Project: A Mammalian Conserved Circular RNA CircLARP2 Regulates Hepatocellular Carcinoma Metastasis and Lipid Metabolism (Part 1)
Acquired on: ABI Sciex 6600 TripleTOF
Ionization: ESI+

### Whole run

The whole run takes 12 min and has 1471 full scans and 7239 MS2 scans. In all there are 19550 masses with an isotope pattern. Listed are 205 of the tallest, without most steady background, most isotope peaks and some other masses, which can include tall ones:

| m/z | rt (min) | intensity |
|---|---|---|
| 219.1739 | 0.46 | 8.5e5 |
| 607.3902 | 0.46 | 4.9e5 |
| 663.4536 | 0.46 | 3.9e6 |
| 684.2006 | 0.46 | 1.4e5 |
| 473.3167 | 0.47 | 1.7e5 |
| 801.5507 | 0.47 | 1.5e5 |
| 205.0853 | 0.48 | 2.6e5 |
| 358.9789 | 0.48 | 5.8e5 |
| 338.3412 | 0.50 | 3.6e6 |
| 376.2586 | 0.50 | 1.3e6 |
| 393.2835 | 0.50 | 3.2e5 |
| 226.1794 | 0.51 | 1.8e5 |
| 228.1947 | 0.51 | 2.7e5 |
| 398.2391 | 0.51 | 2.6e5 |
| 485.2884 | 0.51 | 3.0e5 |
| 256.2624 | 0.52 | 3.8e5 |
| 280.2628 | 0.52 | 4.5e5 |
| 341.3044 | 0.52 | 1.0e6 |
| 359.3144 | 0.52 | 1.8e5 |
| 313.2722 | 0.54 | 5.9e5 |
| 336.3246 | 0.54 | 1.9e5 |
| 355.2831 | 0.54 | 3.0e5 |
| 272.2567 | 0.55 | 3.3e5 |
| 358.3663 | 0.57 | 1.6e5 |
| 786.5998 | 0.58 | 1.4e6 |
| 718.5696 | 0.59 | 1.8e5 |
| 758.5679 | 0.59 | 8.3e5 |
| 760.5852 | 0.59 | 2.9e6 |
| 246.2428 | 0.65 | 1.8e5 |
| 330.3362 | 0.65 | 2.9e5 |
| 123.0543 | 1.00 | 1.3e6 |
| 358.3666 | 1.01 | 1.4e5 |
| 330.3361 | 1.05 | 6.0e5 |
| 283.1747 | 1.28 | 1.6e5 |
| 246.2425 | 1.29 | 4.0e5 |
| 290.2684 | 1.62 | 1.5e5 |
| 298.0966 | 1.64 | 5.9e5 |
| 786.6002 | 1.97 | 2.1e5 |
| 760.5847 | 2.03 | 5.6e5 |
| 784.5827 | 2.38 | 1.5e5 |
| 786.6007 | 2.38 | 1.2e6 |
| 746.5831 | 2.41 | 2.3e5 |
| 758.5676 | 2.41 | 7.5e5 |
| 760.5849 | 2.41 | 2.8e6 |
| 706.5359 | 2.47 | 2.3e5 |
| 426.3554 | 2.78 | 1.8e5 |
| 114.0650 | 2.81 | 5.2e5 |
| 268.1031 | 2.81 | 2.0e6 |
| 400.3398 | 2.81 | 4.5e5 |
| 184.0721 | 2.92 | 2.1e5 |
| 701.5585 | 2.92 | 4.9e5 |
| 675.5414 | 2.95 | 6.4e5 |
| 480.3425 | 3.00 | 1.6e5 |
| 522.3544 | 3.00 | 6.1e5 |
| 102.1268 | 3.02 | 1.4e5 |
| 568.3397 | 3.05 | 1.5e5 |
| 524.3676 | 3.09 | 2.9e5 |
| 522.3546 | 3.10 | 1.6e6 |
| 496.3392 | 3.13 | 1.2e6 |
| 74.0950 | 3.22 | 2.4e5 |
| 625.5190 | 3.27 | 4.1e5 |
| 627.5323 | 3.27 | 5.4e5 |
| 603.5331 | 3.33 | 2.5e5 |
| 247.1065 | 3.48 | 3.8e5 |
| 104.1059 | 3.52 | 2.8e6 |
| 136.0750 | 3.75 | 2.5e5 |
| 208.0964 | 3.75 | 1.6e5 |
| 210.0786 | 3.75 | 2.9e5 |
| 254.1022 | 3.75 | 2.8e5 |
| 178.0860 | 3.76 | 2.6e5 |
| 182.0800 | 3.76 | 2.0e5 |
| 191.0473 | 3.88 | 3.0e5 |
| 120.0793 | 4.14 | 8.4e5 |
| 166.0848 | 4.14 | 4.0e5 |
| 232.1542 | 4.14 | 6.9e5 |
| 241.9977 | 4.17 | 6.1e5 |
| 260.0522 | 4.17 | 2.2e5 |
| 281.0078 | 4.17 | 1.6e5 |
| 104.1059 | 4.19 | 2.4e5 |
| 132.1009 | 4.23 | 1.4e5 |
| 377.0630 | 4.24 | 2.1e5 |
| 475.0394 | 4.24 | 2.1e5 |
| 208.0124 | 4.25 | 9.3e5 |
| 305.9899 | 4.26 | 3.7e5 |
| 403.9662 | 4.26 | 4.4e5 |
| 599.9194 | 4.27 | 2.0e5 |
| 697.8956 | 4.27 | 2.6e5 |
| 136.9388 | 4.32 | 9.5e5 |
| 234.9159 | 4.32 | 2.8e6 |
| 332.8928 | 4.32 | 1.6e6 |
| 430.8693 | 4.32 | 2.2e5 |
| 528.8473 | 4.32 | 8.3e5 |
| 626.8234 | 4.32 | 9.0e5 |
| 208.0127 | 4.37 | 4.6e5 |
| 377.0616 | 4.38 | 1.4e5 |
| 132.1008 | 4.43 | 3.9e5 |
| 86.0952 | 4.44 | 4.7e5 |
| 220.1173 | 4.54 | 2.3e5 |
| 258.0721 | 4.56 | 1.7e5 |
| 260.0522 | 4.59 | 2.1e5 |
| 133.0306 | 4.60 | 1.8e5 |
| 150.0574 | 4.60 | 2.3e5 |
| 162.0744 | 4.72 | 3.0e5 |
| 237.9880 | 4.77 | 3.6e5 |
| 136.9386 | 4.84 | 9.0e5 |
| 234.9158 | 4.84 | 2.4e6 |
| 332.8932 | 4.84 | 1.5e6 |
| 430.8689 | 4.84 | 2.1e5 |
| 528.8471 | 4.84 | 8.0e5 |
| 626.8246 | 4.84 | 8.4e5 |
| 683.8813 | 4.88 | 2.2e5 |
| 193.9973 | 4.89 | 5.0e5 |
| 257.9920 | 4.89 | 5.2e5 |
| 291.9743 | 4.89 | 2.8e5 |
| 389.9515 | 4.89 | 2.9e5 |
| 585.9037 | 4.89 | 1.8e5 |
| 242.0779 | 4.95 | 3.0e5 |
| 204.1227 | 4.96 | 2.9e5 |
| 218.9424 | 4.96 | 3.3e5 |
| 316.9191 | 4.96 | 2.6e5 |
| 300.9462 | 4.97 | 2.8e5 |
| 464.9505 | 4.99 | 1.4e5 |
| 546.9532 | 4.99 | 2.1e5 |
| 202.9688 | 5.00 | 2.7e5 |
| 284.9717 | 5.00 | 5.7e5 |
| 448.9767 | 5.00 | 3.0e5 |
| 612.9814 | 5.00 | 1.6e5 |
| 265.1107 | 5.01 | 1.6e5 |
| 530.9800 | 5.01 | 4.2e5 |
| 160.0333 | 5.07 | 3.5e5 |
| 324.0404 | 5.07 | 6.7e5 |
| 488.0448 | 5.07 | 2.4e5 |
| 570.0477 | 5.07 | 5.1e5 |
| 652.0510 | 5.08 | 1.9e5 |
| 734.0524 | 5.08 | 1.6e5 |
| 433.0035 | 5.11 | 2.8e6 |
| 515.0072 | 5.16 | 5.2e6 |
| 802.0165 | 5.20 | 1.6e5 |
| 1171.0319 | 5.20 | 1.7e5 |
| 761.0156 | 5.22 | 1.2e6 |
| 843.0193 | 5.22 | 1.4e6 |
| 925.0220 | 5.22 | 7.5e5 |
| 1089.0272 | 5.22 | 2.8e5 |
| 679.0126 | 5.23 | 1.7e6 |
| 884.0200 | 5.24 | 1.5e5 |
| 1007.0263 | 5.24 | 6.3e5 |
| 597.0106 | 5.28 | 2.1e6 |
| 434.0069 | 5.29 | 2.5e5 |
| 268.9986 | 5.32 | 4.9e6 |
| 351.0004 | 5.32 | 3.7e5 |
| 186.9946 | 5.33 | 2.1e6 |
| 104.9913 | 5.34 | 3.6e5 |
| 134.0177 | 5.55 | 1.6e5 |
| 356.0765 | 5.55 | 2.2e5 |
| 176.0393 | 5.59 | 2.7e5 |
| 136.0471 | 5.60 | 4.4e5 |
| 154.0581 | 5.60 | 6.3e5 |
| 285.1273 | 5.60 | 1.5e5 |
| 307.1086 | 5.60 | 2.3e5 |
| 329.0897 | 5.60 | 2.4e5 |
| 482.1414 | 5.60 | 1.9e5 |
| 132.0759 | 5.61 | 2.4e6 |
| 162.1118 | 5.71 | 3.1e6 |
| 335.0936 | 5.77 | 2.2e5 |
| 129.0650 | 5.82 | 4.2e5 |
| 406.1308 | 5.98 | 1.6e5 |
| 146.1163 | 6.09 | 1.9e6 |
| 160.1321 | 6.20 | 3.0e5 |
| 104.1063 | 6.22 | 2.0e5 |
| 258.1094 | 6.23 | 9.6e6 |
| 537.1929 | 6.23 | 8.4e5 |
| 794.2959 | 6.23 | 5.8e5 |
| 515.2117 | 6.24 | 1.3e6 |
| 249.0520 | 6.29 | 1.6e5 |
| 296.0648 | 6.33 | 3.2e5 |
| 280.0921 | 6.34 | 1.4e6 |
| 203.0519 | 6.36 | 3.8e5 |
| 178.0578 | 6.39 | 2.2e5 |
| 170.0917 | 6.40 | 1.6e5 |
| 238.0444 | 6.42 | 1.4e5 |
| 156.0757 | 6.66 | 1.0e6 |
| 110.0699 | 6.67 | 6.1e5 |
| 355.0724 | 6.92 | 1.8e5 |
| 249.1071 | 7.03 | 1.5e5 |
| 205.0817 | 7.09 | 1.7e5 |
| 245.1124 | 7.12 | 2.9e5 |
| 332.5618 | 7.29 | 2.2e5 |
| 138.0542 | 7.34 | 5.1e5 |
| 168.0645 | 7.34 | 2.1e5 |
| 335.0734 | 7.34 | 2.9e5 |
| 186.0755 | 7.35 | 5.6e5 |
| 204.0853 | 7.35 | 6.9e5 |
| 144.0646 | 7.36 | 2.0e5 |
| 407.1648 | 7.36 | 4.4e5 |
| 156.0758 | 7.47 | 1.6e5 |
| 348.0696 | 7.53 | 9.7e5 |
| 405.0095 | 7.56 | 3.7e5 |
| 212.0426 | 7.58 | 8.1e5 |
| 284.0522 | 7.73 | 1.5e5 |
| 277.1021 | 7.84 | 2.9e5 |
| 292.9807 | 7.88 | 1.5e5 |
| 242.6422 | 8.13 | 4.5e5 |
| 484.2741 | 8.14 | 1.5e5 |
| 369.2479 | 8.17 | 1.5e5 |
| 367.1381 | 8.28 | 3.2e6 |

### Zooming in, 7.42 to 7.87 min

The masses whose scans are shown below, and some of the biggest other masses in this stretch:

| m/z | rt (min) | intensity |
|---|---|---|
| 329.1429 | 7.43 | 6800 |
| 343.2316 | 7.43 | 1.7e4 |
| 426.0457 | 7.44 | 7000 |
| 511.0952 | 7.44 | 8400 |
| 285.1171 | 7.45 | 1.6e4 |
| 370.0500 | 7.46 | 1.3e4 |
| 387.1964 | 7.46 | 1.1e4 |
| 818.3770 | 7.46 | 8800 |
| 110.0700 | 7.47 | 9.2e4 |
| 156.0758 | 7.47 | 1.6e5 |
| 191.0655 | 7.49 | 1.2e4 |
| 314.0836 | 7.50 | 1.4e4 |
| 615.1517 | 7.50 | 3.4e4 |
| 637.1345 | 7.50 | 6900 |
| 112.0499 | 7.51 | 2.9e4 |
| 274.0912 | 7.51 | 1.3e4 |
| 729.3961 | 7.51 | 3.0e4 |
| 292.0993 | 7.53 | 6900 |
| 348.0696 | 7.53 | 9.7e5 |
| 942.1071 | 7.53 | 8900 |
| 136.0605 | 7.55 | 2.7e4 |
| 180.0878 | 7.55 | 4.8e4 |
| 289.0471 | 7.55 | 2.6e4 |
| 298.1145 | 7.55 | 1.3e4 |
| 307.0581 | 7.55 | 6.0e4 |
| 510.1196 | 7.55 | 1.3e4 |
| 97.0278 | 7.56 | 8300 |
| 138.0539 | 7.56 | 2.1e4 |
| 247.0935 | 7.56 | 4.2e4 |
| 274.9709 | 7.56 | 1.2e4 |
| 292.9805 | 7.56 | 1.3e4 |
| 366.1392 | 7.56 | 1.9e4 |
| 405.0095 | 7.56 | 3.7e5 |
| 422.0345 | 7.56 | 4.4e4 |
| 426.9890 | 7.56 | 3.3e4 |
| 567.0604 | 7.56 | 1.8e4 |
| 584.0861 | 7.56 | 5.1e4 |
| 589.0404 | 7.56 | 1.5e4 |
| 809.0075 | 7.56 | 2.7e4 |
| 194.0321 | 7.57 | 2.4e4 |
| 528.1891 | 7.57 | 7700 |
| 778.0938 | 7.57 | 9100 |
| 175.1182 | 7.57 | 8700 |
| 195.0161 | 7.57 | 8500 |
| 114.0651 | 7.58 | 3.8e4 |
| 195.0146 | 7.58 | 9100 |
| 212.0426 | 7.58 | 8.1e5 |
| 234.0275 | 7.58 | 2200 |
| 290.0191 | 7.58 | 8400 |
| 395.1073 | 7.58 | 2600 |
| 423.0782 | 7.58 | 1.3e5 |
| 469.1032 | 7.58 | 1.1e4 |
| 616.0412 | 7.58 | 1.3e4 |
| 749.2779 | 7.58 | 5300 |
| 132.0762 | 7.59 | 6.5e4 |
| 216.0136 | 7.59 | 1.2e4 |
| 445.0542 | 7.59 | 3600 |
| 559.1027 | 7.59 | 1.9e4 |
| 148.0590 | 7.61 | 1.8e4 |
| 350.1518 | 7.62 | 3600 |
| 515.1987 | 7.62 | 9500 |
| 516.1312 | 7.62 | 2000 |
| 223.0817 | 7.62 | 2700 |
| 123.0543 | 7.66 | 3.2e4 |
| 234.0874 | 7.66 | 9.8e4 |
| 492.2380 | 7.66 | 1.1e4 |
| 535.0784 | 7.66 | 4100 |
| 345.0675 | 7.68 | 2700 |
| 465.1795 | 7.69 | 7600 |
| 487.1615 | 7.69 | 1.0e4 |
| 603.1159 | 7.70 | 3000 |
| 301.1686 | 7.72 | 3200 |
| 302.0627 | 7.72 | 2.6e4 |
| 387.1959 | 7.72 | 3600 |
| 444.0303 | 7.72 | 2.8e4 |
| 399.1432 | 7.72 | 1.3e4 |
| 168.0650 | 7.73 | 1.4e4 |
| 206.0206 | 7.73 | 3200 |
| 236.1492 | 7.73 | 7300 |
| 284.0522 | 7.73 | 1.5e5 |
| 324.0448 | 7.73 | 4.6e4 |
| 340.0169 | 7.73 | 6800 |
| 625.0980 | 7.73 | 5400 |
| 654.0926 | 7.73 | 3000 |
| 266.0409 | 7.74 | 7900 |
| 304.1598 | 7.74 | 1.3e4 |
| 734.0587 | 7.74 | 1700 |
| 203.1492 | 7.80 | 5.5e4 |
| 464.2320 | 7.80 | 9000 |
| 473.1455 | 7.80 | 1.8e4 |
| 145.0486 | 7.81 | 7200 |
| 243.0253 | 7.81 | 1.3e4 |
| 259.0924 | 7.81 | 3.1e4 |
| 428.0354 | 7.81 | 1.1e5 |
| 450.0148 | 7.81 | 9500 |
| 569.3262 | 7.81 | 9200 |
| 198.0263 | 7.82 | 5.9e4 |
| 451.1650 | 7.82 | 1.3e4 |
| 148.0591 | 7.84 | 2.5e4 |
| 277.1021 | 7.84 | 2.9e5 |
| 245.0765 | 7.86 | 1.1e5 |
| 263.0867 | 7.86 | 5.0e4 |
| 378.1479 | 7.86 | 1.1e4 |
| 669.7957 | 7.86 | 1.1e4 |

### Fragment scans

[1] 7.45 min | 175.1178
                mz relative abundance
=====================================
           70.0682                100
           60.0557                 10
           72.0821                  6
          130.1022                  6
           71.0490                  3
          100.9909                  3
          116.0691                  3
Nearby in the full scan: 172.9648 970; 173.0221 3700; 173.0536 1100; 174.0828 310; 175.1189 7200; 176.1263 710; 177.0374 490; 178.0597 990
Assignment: C6H14N4O2, seen as [M+H]+. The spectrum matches Arginine, N=C(N)NCCCC(N)C(=O)O (MSI level 2).
Peaks: 71.0490 = C4H7O+ loss of C2H8N4O; 72.0821 = C4H10N+ loss of C2H5N3O2

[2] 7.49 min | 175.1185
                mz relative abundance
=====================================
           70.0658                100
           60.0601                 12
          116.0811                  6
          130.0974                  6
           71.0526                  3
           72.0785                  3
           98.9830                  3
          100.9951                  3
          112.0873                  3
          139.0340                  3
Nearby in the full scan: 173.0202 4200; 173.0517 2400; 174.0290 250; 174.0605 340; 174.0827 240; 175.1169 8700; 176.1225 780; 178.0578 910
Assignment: [M+H]+ of Arginine (C6H14N4O2); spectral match. N=C(N)NCCCC(N)C(=O)O.
Peaks: 70.0658 = C4H8N+ loss of C2H7N3O2; 112.0873 = C5H10N3+ loss of CH5NO2; 130.0974 = C5H12N3O+ loss of CH3NO

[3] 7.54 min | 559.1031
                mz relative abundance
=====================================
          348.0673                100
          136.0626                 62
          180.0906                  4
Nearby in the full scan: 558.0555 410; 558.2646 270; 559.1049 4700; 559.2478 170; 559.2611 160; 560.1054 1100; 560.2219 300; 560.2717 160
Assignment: Formula candidates: C18H25N4NaO13P+, score 0.19.

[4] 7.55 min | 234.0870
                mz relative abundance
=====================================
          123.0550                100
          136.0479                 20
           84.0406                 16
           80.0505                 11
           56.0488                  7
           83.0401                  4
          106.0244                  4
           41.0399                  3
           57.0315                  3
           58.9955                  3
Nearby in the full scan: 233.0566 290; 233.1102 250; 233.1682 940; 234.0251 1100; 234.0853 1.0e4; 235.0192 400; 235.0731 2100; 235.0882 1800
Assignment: Formula candidates: C11H12N3O3+, score 0.75. If right, neutral C11H11N3O3, [M+H]+. If C11H12N3O3+: fragments: 123.0550 C6H7N2O+, 80.0505 C5H6N+, 56.0488 C3H6N+.

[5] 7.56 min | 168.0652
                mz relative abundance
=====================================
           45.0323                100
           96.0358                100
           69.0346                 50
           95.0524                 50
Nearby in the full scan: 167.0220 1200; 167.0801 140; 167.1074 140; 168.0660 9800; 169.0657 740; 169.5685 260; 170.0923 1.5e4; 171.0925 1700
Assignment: The ion is C8H10NO3+. A better scan would help confirm this.
Peaks: 45.0323 = C2H5O+ loss of C6H5NO2; 69.0346 = C4H5O+ loss of C4H5NO2

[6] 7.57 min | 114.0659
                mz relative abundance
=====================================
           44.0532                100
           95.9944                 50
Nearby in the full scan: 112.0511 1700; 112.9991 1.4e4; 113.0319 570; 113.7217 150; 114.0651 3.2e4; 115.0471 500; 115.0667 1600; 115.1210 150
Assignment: The ion is C4H8N3O+. A better scan would help confirm this. Some main peaks are unassigned, so the spectrum may be mixed.

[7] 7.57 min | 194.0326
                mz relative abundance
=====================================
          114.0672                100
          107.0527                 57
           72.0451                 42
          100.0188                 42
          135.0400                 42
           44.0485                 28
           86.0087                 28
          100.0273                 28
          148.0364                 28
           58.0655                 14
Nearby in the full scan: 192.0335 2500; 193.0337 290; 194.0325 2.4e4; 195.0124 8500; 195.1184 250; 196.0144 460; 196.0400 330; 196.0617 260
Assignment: Tentative composition C4H9N3O4P+.

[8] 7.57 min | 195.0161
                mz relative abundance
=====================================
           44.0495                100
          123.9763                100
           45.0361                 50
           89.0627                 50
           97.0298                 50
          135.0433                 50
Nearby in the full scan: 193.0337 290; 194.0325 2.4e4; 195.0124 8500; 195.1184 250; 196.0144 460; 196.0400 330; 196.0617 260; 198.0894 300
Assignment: The ion is C4H8N2O5P+. This ion alone may not settle the call. Some main peaks are unassigned, so the spectrum may be mixed.

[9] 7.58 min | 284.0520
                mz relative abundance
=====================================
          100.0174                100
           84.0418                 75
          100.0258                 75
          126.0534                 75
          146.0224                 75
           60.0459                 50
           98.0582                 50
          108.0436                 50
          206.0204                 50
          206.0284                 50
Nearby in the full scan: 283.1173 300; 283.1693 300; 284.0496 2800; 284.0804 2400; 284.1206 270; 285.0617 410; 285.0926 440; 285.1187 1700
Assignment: Tentative composition C8H15NO8P+. The spectrum may be mixed.

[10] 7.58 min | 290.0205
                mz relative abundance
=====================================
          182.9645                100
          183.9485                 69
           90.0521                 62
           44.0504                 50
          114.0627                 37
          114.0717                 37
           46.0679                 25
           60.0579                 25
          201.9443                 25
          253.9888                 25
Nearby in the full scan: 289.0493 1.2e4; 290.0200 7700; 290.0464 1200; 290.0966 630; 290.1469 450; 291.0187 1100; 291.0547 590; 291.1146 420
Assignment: Low-mass fragments fit 44.0504 C2H6N+.

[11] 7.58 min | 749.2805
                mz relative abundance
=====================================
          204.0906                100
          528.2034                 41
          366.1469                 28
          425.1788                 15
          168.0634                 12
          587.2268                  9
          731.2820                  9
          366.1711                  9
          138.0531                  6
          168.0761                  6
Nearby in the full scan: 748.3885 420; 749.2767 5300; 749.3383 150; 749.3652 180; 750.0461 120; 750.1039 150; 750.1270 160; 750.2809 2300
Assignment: Tentatively Glycan Man2a, CC(=O)NC1C(O)OC(CO)C(OC2OC(CO)C(OC3OC(COC4OC(CO)C(O)C(O)C4O)C(O)C(O)C3O)C(O)C2NC(C)=O)C1O or a related isomer (C28H48N2O21, [M+H]+).
Peaks: 366.1469 = C25H20NO2+; 366.1711 = C22H24NO4+; 425.1788 = C16H29N2O11+; 587.2268 = C22H39N2O16+ loss of C6H10O5

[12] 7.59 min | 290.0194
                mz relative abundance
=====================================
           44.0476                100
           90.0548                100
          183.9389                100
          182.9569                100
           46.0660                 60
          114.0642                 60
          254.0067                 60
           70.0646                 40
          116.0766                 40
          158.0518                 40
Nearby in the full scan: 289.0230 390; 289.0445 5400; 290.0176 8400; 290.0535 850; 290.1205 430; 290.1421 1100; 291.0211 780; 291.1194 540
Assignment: Low-mass fragments fit 90.0548 C3H8NO2+, 70.0646 C4H8N+, 46.0660 C2H8N+. Commonly read as 70.0646 (proline immonium), though other structures fit.

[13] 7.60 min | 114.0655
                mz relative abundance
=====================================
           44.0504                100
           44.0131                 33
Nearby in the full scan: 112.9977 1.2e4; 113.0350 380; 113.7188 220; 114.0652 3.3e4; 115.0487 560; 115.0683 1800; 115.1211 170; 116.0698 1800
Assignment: The ion is C4H8N3O+. May be an in-source fragment.
Peaks: 44.0131 = CH2NO+ loss of C3H6N2; 44.0504 = C2H6N+ loss of C2H2N2O

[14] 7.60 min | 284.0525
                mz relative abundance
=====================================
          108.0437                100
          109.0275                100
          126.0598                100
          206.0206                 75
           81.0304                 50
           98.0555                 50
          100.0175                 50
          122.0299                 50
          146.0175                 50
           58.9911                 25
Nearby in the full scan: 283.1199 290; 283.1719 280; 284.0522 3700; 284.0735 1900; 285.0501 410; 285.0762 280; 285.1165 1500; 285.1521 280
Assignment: Tentative composition C8H15NO8P+.
Peaks: 108.0437 = C6H6NO+; 109.0275 = C6H5O2+; 206.0206 = C6H9NO5P+ loss of C2H6O3

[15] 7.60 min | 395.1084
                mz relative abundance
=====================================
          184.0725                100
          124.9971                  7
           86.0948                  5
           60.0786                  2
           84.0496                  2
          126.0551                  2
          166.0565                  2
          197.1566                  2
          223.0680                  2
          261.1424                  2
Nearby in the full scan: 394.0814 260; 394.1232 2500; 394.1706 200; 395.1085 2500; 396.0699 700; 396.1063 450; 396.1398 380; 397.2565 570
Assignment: Formula candidates: C18H23N2O4S2+, score 0.20.

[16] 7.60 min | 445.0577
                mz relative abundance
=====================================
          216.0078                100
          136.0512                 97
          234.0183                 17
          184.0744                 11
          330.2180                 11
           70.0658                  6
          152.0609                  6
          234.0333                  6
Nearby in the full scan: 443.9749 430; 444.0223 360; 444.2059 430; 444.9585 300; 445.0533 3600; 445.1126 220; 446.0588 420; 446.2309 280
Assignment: Tentative composition C8H20N6NaO10P2+. A better scan would help confirm this.
Peaks: 70.0658 = C4H8N+

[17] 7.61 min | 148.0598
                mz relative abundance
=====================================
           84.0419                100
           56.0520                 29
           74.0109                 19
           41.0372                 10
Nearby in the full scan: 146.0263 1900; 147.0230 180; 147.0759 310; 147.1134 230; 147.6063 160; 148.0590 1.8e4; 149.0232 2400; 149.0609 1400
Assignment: The ion is C5H10NO4+.

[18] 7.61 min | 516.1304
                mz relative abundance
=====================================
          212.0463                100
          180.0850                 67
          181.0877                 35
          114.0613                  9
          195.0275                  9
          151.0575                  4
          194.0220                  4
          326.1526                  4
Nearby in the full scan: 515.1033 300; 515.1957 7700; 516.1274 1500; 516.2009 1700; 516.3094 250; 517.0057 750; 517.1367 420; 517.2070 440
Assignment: Formula candidates: C25H26NO9S+, score 0.19. The spectrum may be mixed.

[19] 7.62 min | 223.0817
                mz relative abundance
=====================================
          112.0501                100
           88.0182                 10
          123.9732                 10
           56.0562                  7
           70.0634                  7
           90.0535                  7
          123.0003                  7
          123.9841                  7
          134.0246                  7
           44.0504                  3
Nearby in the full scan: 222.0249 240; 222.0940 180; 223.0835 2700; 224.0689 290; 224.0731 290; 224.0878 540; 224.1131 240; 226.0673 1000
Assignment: Low-mass fragments fit 90.0535 C3H8NO2+. Formula candidates: C9H11N4O3+, score 0.48.

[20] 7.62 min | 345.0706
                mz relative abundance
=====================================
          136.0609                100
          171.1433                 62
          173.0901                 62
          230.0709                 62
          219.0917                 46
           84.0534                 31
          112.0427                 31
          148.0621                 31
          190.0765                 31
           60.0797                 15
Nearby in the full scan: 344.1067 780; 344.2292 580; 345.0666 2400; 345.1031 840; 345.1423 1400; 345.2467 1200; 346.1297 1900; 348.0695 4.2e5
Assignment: Low-mass fragments fit 60.0797 C3H10N+.

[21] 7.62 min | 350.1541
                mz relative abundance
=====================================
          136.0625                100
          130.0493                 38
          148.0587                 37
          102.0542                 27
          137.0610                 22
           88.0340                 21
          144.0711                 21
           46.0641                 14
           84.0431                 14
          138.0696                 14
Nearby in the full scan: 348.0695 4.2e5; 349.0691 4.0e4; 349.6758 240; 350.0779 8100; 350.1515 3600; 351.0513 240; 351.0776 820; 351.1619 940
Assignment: Low-mass fragments fit 102.0542 C4H8NO2+, 46.0641 C2H8N+. The spectrum may be mixed.

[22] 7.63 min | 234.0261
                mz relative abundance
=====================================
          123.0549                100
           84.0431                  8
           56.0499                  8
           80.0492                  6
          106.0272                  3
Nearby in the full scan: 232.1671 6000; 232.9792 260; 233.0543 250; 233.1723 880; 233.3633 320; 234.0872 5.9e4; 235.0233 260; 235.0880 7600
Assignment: Likely Phosphocreatine, CN(CC(=O)O)C(=N)NP(=O)(O)O (C4H10N3O5P, [M+Na]+). This ion alone may not settle the call.
Peaks: 56.0499 = C3H6N+ loss of CH4N2NaO5P

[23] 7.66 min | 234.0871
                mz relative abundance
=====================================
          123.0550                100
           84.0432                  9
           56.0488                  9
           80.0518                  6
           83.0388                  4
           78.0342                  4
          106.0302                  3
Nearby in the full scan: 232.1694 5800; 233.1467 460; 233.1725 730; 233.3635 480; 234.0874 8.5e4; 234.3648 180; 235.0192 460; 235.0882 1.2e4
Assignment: Ion C11H12N3O3+; neutral C11H11N3O3, RDBE 8; structure open.
Peaks: 56.0488 = C3H6N+ loss of C8H6N2O3; 84.0432 = C4H6NO+ loss of C7H6N2O2; 123.0550 = C6H7N2O+ loss of C5H5NO2

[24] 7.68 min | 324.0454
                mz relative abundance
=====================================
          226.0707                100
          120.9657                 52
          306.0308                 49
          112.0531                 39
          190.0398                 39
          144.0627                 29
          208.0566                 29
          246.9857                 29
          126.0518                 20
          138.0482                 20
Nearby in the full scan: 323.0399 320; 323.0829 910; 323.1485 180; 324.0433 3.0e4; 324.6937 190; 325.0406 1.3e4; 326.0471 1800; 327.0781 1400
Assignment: Likely formula C8H16NO9P ([M+Na]+, ion C8H16NNaO9P+).

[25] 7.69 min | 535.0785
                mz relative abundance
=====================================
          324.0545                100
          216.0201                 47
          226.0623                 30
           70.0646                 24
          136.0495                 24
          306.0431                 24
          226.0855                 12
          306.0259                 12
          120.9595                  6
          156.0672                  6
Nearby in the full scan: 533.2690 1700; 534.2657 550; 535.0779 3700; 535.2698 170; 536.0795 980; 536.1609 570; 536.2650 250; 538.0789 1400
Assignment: Low-mass fragments fit 70.0646 C4H8N+. Commonly read as 70.0646 (proline immonium), though other structures fit.

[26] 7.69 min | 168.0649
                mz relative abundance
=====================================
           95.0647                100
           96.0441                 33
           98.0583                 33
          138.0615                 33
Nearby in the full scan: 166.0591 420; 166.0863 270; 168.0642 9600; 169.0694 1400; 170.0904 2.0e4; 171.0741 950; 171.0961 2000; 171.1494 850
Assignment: The ion is C8H10NO3+. This ion alone may not settle the call. Some main peaks are unassigned, so the spectrum may be mixed.

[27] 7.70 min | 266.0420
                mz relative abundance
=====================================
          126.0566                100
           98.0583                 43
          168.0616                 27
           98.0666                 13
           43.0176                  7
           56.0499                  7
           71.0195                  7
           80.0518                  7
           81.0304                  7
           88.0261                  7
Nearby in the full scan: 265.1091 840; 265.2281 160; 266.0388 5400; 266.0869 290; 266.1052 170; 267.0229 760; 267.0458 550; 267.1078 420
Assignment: Tentative composition C8H13NO7P+. This ion alone may not settle the call. Some main peaks are unassigned, so the spectrum may be mixed.

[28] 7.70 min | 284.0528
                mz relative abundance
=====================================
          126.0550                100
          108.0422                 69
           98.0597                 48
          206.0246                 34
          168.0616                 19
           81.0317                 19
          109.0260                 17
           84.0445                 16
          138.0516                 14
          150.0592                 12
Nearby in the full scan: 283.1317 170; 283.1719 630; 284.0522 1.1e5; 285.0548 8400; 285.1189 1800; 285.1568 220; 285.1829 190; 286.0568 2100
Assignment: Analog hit: Glucosamine 6-phosphate | NC1C(O)OC(COP(=O)(O)O)C(O)C1O | [M+H-H2O]+ | delta +42.0106 | +C2H2O. (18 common, 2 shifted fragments) That gives C8H15NO8P+. The formula is firmer than the structure.
Peaks: 84.0445 = C4H6NO+; 98.0597 = C5H8NO+ loss of C3H7O7P; 126.0550 = C6H8NO2+ loss of C2H7O6P

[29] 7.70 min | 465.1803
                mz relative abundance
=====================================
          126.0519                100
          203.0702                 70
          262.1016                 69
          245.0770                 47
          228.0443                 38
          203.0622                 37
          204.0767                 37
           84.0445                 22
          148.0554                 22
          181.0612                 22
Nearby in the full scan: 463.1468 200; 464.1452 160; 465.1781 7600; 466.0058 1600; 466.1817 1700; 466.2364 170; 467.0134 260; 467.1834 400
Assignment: Tentative composition C17H29N4O11+.
Candidates for C17H28N4O11 [M+H]+, with the chance of each: CC(=O)NC1C(OCCn2c(=O)n(CCO)c(=O)n(CCO)c2=O)OC(CO)C(O)C1O 0.08; CC(=O)NC1C(NC(=O)CC(N)C(=O)NC(CCC(=O)O)C(=O)O)OC(CO)C(O)C1O (in silico) 0.06; CC(=O)NC1C(NC(=O)CC(NC(=O)C(N)CCC(=O)O)C(=O)O)OC(CO)C(O)C1O (in silico) 0.04; something else 0.82
Peaks: 84.0445 = C4H6NO+; 181.0612 = C8H9N2O3+; 203.0702 = C12H11O3+; 204.0767 = C10H10N3O2+; 245.0770 = C9H13N2O6+; 262.1016 = C9H16N3O6+

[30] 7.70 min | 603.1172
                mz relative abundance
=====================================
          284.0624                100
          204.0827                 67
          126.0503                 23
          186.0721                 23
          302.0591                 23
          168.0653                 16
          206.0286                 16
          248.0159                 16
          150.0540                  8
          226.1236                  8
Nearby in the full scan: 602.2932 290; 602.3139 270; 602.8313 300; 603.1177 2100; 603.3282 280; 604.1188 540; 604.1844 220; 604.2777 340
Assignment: Elutes with scan 24, and together they fit one molecule, C8H16NO9P, as [M+Na]+ there and [2M+H]+ here. Tentatively N-Acetyl-D-Glucosamine 6-Phosphate, CC(=O)NC1C(O)OC(COP(=O)(O)O)C(O)C1O (C8H16NO9P, [2M+H]+). This ion alone may not settle the call.
Peaks: 150.0540 = C8H8NO2+; 168.0653 = C8H10NO3+; 226.1236 = C15H16NO+; 248.0159 = C4H11NO9P+

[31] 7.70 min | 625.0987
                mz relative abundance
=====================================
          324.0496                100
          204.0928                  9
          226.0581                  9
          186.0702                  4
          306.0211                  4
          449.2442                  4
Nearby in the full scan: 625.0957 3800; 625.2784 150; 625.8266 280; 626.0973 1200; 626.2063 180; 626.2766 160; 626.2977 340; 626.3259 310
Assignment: Elutes with scan 30, and the two masses fit one molecule, C8H16NO9P, as [2M+H]+ there and [2M+Na]+ here. Tentatively N-Acetyl-D-Glucosamine 6-Phosphate, CC(=O)NC1C(O)OC(COP(=O)(O)O)C(O)C1O (C8H16NO9P, [2M+Na]+). This ion alone may not settle the call.

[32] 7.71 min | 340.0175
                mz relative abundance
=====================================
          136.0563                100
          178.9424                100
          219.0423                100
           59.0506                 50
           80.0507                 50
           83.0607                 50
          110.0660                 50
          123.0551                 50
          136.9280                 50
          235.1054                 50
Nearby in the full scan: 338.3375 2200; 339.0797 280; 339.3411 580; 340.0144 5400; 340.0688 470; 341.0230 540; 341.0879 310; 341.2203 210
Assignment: Elutes with scan 30, and the two masses fit one molecule, C8H16NO9P, as [2M+H]+ there and [M+K]+ here. That would make the ion C8H16KNO9P+.

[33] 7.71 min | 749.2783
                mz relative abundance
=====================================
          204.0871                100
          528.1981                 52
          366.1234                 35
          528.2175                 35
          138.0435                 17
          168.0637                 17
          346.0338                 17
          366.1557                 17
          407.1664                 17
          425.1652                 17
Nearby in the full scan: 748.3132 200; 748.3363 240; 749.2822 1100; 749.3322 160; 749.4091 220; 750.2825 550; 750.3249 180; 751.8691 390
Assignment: Likely formula C28H48N2O21 ([M+H]+, ion C28H49N2O21+). The spectrum may be mixed.
Candidates for C28H48N2O21 [M+H]+, with the chance of each: Glycan Man2a, CC(=O)NC1C(O)OC(CO)C(OC2OC(CO)C(OC3OC(COC4OC(CO)C(O)C(O)C4O)C(O)C(O)C3O)C(O)C2NC(C)=O)C1O 0.09; CC(=O)NC1C(OC2C(O)C(CO)OC(O)C2NC(C)=O)OC(CO)C(OC2OC(COC3OC(CO)C(O)C(O)C3O)C(O)C(O)C2O)C1O 0.07; CC(=O)NC1C(OC2C(CO)OC(OC3C(CO)OC(OCC4OC(O)C(O)C(O)C4O)C(O)C3O)C(NC(C)=O)C2O)OC(CO)C(O)C1O 0.06; beta-Galp-(1->4)-GlcpNAc-(1->6)-Galp-(1->4)-GlcpNAc, CC(=O)NC1C(O)OC(CO)C(OC2OC(COC3OC(CO)C(OC4OC(CO)C(O)C(O)C4O)C(O)C3NC(C)=O)C(O)C(O)C2O)C1O 0.04; alpha-Manp-(1->3)-Manp-(1->4)-GlcpNAc-(1->4)-GlcpNAc, CC(=O)NC1C(O)OC(CO)C(OC2OC(CO)C(OC3OC(CO)C(O)C(OC4OC(CO)C(O)C(O)C4O)C3O)C(O)C2NC(C)=O)C1O 0.04; something else 0.70
Peaks: 204.0871 = C8H14NO5+; 366.1234 = C10H24NO13+; 366.1557 = C18H24NO7+; 425.1652 = C17H29O12+

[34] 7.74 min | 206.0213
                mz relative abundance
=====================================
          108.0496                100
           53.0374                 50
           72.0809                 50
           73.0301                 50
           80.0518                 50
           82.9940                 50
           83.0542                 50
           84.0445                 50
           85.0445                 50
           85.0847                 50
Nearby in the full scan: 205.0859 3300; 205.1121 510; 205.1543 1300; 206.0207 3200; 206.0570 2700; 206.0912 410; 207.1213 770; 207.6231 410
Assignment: Tentative composition C6H9NO5P+. May be an in-source fragment. Some main peaks are unassigned, so the spectrum may be mixed. The spectrum may be mixed.

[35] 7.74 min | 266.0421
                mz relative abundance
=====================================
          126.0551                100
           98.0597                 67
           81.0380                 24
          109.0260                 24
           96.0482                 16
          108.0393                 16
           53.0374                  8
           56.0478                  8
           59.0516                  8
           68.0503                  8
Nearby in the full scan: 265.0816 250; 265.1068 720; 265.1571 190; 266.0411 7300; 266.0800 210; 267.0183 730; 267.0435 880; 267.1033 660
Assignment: The ion is C8H13NO7P+. This ion alone may not settle the call.
Peaks: 53.0374 = C4H5+; 68.0503 = C4H6N+ loss of C4H7O7P; 98.0597 = C5H8NO+ loss of C3H5O6P; 126.0551 = C6H8NO2+ loss of C2H5O5P

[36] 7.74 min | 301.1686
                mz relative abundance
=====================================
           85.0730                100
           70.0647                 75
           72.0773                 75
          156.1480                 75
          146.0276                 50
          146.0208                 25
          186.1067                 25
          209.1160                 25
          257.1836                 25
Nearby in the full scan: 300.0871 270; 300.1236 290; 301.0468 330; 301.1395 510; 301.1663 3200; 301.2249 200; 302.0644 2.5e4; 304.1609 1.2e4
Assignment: Low-mass fragments fit 156.1480 C8H18N3+, 70.0647 C4H8N+. Commonly read as 70.0647 (proline immonium), though other structures fit.

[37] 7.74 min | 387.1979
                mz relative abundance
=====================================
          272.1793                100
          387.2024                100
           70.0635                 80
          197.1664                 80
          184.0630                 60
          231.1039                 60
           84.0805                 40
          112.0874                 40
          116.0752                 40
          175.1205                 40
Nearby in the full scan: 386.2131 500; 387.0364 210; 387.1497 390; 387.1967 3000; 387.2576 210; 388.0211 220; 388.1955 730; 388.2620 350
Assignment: Low-mass fragments fit 84.0805 C5H10N+. Commonly read as 84.0805 (lysine or pipecolate immonium), though other structures fit.

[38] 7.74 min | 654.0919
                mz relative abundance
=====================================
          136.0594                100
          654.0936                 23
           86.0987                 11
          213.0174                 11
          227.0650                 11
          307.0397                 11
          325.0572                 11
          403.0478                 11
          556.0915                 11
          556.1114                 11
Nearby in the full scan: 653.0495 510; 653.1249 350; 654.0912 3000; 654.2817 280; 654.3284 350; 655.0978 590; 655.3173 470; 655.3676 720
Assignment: Likely formula C19H25N7O15P2 ([M+H]+, ion C19H26N7O15P2+). A better scan would help confirm this.
Peaks: 136.0594 = C4H10NO4+; 654.0936 = C19H26N7O15P2+ precursor

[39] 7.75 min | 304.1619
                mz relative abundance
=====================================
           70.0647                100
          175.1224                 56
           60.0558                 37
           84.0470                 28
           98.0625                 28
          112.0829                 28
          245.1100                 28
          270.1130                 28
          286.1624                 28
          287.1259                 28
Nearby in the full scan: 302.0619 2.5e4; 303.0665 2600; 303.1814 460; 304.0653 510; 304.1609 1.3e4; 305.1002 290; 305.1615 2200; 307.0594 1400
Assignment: Low-mass fragments fit 70.0647 C4H8N+. Commonly read as 70.0647 (proline immonium), though other structures fit.

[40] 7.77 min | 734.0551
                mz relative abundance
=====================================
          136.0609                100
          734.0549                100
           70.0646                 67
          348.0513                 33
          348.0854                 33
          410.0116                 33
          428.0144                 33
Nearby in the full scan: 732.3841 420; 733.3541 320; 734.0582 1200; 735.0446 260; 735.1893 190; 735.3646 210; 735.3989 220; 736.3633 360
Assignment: Likely formula C19H26N7O18P3 ([M+H]+, ion C19H27N7O18P3+). A better scan would help confirm this. The spectrum may be mixed.
Candidates for C19H26N7O18P3 [M+H]+, with the chance of each: Nc1ncnc2c1ncn2C1OC(COP(=O)(O)OP(=O)(O)OP(=O)(O)OCC2OC(n3ccc(=O)[nH]c3=O)C(O)C2O)C(O)C1O 0.12; Nc1ncnc2c1ncn2C1OC(CO)C(OP(=O)(O)OP(=O)(O)OP(=O)(O)OCC2OC(n3ccc(=O)[nH]c3=O)C(O)C2O)C1O 0.05; something else 0.83
Peaks: 70.0646 = C4H8N+; 734.0549 = C19H27N7O18P3+ precursor

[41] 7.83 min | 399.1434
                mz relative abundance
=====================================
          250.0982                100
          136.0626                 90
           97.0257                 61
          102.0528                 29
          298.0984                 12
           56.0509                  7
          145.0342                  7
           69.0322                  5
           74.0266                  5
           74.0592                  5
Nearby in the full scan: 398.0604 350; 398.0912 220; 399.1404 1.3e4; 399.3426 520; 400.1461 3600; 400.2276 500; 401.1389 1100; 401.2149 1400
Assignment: [M]+, C15H23N6O5S, C[S+](CCC(N)C(=O)O)CC1OC(n2cnc3c(N)ncnc32)C(O)C1O, S-adenosyl-L-methionine [level 2].
Peaks: 74.0592 = C3H8NO+; 136.0626 = C5H6N5+ protonated adenine

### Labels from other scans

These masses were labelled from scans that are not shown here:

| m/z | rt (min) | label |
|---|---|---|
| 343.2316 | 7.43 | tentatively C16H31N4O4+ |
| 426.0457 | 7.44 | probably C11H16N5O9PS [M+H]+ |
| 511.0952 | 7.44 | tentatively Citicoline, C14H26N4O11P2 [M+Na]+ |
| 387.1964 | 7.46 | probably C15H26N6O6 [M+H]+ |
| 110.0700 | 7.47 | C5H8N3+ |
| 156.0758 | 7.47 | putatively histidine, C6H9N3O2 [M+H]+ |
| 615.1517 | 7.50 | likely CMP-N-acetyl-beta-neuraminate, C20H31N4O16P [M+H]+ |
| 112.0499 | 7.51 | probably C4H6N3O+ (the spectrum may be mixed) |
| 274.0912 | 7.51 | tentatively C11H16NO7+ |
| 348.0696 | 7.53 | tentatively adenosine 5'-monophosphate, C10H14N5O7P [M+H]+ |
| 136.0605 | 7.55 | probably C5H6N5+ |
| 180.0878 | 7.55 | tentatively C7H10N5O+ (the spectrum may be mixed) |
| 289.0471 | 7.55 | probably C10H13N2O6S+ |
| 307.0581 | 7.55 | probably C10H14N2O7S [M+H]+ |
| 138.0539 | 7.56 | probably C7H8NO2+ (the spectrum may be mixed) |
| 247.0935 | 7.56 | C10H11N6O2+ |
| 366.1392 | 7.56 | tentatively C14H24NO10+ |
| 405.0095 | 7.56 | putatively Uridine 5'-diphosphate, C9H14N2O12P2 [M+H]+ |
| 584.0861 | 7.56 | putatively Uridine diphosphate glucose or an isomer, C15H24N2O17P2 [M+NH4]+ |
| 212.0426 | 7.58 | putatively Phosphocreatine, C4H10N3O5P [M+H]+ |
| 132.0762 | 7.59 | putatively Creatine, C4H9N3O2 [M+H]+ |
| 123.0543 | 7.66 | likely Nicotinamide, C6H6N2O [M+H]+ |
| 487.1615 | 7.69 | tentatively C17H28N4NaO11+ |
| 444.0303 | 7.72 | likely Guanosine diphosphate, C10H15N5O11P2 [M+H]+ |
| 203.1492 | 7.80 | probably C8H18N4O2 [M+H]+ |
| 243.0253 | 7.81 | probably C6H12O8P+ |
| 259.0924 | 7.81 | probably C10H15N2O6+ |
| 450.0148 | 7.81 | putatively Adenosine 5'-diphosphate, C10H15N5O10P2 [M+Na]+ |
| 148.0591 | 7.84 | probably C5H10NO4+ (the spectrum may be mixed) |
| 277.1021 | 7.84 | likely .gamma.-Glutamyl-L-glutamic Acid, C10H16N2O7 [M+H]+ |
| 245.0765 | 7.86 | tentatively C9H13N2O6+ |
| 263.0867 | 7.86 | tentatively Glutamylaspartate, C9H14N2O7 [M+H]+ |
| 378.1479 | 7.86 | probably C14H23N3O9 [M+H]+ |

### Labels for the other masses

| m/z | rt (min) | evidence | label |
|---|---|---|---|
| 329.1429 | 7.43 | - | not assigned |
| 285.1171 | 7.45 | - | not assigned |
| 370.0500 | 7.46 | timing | probably [M+Na]+ of the molecule that gives 348.0696 (tentatively adenosine 5'-monophosphate) |
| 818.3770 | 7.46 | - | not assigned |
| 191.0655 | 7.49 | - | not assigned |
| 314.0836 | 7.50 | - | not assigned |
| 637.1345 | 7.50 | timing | probably [M+Na]+ of the molecule that gives 615.1517 (likely CMP-N-acetyl-beta-neuraminate) |
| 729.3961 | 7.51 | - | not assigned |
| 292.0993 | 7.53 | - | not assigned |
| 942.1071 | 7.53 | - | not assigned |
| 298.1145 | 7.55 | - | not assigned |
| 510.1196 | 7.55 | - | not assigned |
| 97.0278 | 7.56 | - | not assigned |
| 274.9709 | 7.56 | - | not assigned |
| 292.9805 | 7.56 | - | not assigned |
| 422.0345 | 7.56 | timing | probably [M+NH4]+ of the molecule that gives 405.0095 (putatively Uridine 5'-diphosphate) |
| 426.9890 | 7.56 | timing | probably [M+Na]+ of the molecule that gives 405.0095 (putatively Uridine 5'-diphosphate) |
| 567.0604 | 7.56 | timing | probably [M+H]+ of the molecule that gives 584.0861 (putatively Uridine diphosphate glucose or an isomer) |
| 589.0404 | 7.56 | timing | probably [M+Na]+ of the molecule that gives 584.0861 (putatively Uridine diphosphate glucose or an isomer) |
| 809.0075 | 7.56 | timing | probably [2M+H]+ of the molecule that gives 405.0095 (putatively Uridine 5'-diphosphate) |
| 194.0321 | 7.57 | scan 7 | tentatively C4H9N3O4P+ |
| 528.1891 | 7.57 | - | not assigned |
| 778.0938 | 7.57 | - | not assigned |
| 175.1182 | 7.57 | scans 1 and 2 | putatively Arginine, C6H14N4O2 [M+H]+ |
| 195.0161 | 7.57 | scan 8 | probably C4H8N2O5P+ (the spectrum may be mixed) |
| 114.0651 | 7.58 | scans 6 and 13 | probably C4H8N3O+ (the spectrum may be mixed) |
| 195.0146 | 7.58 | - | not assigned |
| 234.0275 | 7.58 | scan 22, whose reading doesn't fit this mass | not assigned |
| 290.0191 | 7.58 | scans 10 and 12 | not assigned |
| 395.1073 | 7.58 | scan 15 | not assigned |
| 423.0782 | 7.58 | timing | probably [2M+H]+ of the molecule that gives 212.0426 (putatively Phosphocreatine) |
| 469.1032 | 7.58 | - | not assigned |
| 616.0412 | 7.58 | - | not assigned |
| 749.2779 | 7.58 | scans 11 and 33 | tentatively Glycan Man2a or an isomer, C28H48N2O21 [M+H]+ |
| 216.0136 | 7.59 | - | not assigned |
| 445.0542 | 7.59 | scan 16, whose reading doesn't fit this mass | not assigned |
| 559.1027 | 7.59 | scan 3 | not assigned |
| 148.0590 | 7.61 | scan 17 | probably C5H10NO4+ |
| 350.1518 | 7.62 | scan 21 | not assigned |
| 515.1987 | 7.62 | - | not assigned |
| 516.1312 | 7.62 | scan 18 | not assigned |
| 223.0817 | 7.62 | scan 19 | not assigned |
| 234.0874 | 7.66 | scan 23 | C11H12N3O3+ |
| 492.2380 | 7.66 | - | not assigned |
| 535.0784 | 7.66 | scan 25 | not assigned |
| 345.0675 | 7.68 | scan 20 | not assigned |
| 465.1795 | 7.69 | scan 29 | tentatively C17H29N4O11+ |
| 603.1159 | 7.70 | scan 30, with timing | probably [2M+H]+ of the molecule that gives 625.0980 (tentatively N-Acetyl-D-Glucosamine 6-Phosphate) |
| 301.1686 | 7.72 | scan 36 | not assigned |
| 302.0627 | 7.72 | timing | probably [M+H]+ of the molecule that gives 625.0980 (tentatively N-Acetyl-D-Glucosamine 6-Phosphate) |
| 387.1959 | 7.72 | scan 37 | not assigned |
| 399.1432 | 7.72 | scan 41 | putatively S-adenosyl-L-methionine, C15H23N6O5S [M]+ |
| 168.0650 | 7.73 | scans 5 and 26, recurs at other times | probably C8H10NO3+ (perhaps background, or a peak's tail) |
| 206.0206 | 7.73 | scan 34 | tentatively C6H9NO5P+ (the spectrum may be mixed) |
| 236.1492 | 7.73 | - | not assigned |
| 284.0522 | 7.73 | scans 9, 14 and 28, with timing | probably [M+H-H2O]+ of the molecule that gives 625.0980 (tentatively N-Acetyl-D-Glucosamine 6-Phosphate) |
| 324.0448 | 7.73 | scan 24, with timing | probably [M+Na]+ of the molecule that gives 625.0980 (tentatively N-Acetyl-D-Glucosamine 6-Phosphate) |
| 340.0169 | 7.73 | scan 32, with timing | probably [M+K]+ of the molecule that gives 625.0980 (tentatively N-Acetyl-D-Glucosamine 6-Phosphate) |
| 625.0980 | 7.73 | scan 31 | tentatively N-Acetyl-D-Glucosamine 6-Phosphate, C8H16NO9P [2M+Na]+ |
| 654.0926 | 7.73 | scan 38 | probably C19H25N7O15P2 [M+H]+ |
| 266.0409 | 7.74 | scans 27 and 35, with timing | probably [M+H-2H2O]+ of the molecule that gives 625.0980 (tentatively N-Acetyl-D-Glucosamine 6-Phosphate) |
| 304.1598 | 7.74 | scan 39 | not assigned |
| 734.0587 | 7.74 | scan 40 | probably C19H26N7O18P3 [M+H]+ (the spectrum may be mixed) |
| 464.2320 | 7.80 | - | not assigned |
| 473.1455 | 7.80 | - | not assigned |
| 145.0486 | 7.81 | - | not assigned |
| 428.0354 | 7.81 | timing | probably [M+H]+ of the molecule that gives 450.0148 (putatively Adenosine 5'-diphosphate) |
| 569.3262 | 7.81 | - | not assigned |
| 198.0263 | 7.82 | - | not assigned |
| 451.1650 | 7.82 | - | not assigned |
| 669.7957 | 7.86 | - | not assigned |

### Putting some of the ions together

- At 7.50 min, 2 masses probably come from one molecule, likely CMP-N-acetyl-beta-neuraminate (C20H31N4O16P): 615.1517 [M+H]+ and 637.1345 [M+Na]+.
- At 7.53 min, 2 masses probably come from one molecule, tentatively adenosine 5'-monophosphate (C10H14N5O7P): 348.0696 [M+H]+ and 370.0500 [M+Na]+.
- At 7.56 min, 4 masses probably come from one molecule, putatively Uridine 5'-diphosphate (C9H14N2O12P2): 405.0095 [M+H]+, 426.9890 [M+Na]+, 422.0345 [M+NH4]+ and 809.0075 [2M+H]+.
- At 7.56 min, 3 masses probably come from one molecule, putatively Uridine diphosphate glucose or an isomer (C15H24N2O17P2): 584.0861 [M+NH4]+, 567.0604 [M+H]+ and 589.0404 [M+Na]+.
- At 7.58 min, 2 masses probably come from one molecule, putatively Phosphocreatine (C4H10N3O5P): 212.0426 [M+H]+ and 423.0782 [2M+H]+.
- At 7.73 min, 7 masses probably come from one molecule, tentatively N-Acetyl-D-Glucosamine 6-Phosphate (C8H16NO9P): 625.0980 [2M+Na]+, 302.0627 [M+H]+, 324.0448 [M+Na]+, 340.0169 [M+K]+, 284.0522 [M+H-H2O]+, 266.0409 [M+H-2H2O]+ and 603.1159 [2M+H]+.
- At 7.81 min, 2 masses probably come from one molecule, putatively Adenosine 5'-diphosphate (C10H15N5O10P2): 450.0148 [M+Na]+ and 428.0354 [M+H]+.